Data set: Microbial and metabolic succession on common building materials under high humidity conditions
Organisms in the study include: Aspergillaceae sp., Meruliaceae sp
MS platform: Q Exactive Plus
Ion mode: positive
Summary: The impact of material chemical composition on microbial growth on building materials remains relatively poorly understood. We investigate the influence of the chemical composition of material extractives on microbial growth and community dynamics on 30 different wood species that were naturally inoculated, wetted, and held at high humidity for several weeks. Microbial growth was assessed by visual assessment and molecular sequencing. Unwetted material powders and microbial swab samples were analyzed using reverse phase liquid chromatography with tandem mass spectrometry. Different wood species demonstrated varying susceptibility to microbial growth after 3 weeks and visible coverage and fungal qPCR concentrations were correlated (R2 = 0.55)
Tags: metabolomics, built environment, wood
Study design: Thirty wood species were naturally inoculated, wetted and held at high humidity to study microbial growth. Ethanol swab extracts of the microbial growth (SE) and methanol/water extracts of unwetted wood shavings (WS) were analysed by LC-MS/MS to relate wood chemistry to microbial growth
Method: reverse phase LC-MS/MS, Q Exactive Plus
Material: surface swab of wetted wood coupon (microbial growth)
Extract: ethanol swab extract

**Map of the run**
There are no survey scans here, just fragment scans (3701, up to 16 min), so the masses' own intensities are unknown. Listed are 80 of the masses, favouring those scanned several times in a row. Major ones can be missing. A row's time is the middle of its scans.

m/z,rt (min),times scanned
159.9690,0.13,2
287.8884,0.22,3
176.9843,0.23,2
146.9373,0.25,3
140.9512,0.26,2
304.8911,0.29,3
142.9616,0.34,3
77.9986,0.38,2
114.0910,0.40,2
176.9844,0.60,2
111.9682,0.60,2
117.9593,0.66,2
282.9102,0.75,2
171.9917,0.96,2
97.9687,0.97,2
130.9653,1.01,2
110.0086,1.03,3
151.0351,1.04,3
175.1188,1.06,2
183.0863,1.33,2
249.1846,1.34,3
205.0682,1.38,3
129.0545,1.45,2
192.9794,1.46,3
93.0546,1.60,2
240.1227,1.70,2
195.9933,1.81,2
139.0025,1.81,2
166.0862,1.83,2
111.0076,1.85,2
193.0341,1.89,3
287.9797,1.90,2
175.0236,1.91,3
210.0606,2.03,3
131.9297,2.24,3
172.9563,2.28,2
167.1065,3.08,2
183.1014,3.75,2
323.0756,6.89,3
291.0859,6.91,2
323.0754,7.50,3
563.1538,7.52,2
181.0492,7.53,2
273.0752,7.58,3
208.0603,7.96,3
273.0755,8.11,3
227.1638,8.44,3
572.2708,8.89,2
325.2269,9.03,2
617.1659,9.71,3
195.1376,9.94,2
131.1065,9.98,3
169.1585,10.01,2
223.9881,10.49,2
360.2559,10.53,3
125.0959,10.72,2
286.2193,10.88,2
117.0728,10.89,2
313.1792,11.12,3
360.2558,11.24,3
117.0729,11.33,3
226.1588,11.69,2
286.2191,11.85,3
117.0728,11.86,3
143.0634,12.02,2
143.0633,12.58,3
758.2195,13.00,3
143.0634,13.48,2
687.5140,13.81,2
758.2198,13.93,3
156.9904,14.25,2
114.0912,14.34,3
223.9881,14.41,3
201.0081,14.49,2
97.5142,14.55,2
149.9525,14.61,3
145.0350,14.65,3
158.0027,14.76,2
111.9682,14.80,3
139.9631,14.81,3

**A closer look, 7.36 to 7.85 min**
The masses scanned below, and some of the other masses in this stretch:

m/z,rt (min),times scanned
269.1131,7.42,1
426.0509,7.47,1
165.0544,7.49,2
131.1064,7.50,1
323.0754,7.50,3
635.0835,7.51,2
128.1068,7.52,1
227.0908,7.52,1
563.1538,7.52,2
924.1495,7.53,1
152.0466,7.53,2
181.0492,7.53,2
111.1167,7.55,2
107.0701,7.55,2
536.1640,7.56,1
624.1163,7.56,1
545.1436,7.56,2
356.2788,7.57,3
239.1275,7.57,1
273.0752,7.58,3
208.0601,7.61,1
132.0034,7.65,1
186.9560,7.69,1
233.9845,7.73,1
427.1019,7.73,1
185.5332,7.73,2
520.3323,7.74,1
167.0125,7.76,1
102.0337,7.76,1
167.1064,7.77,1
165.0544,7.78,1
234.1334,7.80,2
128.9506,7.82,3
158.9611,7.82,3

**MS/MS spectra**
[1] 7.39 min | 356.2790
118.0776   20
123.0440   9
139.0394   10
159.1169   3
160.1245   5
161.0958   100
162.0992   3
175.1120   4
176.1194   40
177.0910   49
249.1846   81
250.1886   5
[M+NH4]+ of C20H34O4; best candidate, uncertain: 1,4-bis(2-tert-butylperoxypropan-2-yl)benzene, CC(C)(C)OOC(C)(C)c1ccc(C(C)(C)OOC(C)(C)C)cc1.
Chance of each structure for C20H34O4 [M+NH4]+:
1,4-bis(2-tert-butylperoxypropan-2-yl)benzene, CC(C)(C)OOC(C)(C)c1ccc(C(C)(C)OOC(C)(C)C)cc1 57%
something else 43%
Assigned peaks:
177.0910 C11H13O2+
176.1194 C12H16O+•
175.1120 C12H15O+
161.0958 C11H13O+
139.0394 C7H7O3+
123.0440 C7H7O2+
118.0776 C9H10+•

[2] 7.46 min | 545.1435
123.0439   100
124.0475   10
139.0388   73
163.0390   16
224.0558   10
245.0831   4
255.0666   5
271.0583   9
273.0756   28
The ion is C30H25O10+. Likely class: Flavonoids.
Assigned peaks:
273.0756 C15H13O5+
163.0390 C9H7O3+
139.0388 C7H7O3+
123.0439 C7H7O2+

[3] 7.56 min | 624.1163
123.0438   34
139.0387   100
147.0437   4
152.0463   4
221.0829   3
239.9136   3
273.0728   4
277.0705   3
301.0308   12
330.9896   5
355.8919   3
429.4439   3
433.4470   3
Candidate ion formulas, none certain: C30H26NO12S+, score 0.19. Fragments with one fitting formula: 139.0387 C7H7O3+, 123.0438 C7H7O2+.

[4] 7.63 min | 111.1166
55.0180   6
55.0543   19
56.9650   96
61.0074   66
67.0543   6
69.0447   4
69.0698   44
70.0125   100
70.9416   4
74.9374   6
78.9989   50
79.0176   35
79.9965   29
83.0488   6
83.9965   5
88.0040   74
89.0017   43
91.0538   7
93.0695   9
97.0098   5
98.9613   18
Tentative composition C8H15+. This spectrum alone may not be enough to confirm it. Much of the strong signal is not assigned to this ion.

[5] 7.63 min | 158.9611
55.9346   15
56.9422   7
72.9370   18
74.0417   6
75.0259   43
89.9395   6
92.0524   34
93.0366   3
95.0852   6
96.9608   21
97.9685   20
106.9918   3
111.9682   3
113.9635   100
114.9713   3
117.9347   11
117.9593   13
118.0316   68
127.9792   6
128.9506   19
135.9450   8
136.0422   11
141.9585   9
Reads as inorganic or metal-containing ion.

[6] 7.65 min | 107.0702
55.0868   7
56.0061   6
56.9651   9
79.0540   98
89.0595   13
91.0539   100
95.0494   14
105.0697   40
The ion is C4H11O3+. A better scan would help confirm this. Much of the strong signal is not assigned to this ion.

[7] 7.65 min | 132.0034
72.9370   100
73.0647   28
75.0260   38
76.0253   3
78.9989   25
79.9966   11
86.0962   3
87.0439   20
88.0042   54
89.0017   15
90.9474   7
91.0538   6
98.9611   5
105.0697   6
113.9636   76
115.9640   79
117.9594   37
Unknown.

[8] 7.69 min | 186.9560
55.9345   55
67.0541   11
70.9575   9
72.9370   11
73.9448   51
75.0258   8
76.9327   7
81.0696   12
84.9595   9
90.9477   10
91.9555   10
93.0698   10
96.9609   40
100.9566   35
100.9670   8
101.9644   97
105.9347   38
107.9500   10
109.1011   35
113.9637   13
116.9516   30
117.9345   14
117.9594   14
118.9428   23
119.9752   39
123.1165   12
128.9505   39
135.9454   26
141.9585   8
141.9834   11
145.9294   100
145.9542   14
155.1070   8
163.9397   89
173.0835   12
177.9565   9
Reads as inorganic or metal-containing ion.

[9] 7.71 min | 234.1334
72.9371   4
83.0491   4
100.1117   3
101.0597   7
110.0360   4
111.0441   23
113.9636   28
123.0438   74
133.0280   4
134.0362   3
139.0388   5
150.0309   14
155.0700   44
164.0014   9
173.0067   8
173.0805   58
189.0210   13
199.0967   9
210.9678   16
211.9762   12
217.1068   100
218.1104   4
Tentatively Lactone G (AA-DEG), O=C1CCCCC(=O)OCCOCCO1 or a related isomer (C10H16O5, [M+NH4]+).
Chance of each structure for C10H16O5 [M+NH4]+:
Lactone G (AA-DEG), O=C1CCCCC(=O)OCCOCCO1 49%
something else 51%
Assigned peaks:
217.1068 C10H17O5+ (loss of NH3)
199.0967 C10H15O4+ (loss of H2O + NH3)
173.0805 C8H13O4+ (loss of C2H7NO)
155.0700 C8H11O3+
139.0388 C7H7O3+
123.0438 C7H7O2+
111.0441 C6H7O2+
101.0597 C5H9O2+
83.0491 C5H7O+

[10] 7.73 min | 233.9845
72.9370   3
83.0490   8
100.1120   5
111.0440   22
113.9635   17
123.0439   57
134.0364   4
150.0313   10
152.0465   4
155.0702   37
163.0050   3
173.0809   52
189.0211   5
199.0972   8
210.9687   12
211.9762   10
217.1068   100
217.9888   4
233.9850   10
No confident match or formula.

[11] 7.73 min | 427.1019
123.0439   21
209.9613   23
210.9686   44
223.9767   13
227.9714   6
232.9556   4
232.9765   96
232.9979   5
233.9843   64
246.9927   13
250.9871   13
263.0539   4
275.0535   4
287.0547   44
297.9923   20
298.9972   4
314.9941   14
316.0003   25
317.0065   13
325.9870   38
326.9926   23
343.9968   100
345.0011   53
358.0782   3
The ion is C22H19O9+. A better scan would help confirm this. Much of the strong signal is not assigned to this ion.

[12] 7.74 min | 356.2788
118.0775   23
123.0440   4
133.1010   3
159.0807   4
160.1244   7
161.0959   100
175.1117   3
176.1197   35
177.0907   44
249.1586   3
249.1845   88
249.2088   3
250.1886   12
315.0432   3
[M+NH4]+ of C20H34O4; best candidate, uncertain: 1,4-bis(2-tert-butylperoxypropan-2-yl)benzene, CC(C)(C)OOC(C)(C)c1ccc(C(C)(C)OOC(C)(C)C)cc1.
Chance of each structure for C20H34O4 [M+NH4]+:
1,4-bis(2-tert-butylperoxypropan-2-yl)benzene, CC(C)(C)OOC(C)(C)c1ccc(C(C)(C)OOC(C)(C)C)cc1 57%
something else 43%
Assigned peaks:
177.0907 C11H13O2+
176.1197 C12H16O+•
161.0959 C11H13O+
118.0775 C9H10+•

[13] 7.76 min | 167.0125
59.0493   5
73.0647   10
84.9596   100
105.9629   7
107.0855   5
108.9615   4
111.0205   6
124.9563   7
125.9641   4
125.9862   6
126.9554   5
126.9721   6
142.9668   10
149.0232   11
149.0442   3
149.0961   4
Unassigned.

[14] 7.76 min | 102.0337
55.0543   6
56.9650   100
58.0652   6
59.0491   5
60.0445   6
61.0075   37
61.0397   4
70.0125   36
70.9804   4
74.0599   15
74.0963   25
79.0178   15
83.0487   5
Tentative composition C7H4N+. Another ion of the same compound would help confirm this.

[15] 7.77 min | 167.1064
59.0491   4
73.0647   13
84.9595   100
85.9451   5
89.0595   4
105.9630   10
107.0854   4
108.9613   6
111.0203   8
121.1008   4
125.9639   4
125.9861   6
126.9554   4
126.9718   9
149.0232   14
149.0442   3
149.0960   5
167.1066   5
Ion C10H15O2+, likely [M+H]+ of C10H14O2; structure open. Much of the strong signal is not assigned to this ion.

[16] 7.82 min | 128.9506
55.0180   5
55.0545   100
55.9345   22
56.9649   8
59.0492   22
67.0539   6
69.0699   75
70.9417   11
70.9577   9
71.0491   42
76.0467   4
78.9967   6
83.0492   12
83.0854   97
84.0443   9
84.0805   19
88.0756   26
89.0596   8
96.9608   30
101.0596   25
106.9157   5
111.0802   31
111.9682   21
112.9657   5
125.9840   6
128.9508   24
Unassigned.

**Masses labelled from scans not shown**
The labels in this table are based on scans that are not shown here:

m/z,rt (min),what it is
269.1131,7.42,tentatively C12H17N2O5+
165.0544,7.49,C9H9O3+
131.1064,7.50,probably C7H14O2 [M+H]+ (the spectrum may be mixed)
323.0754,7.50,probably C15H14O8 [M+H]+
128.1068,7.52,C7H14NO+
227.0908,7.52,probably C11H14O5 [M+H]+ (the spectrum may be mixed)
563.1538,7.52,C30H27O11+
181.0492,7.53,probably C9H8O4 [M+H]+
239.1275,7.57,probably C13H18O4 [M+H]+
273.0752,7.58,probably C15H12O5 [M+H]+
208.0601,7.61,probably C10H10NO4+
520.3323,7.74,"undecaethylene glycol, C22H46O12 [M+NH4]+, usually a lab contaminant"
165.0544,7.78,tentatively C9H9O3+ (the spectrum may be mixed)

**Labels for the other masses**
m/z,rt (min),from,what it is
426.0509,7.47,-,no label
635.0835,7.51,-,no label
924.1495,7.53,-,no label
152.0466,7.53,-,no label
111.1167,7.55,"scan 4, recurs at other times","tentatively C8H15+ (the spectrum may be mixed) (perhaps background, or a peak's tail)"
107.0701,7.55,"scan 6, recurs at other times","probably C4H11O3+ (the spectrum may be mixed) (perhaps background, or a peak's tail)"
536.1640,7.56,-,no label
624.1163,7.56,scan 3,no label
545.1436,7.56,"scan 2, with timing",probably [2M+H]+ of the molecule that gives 273.0752 (C15H12O5)
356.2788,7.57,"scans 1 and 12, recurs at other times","tentatively 1,4-bis(2-tert-butylperoxypropan-2-yl)benzene, C20H34O4 [M+NH4]+, usually a lab contaminant (perhaps background, or a peak's tail)"
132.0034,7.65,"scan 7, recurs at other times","no label (perhaps background, or a peak's tail)"
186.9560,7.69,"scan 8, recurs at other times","probably an inorganic or metal-containing ion (perhaps background, or a peak's tail)"
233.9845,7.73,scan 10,no label
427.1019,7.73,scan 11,probably C22H19O9+ (the spectrum may be mixed)
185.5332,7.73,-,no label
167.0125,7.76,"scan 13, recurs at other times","no label (perhaps background, or a peak's tail)"
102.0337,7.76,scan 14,tentatively C7H4N+
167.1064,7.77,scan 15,probably C10H14O2 [M+H]+ (the spectrum may be mixed)
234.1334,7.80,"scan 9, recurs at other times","tentatively Lactone G (AA-DEG) or an isomer, C10H16O5 [M+NH4]+, usually a lab contaminant (perhaps background, or a peak's tail)"
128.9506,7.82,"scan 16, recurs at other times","no label (perhaps background, or a peak's tail)"
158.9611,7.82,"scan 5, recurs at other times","probably an inorganic or metal-containing ion (perhaps background, or a peak's tail)"

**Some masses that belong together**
- At 7.58 min, 2 masses probably come from one molecule, C15H12O5: 273.0752 [M+H]+ and 545.1436 [2M+H]+.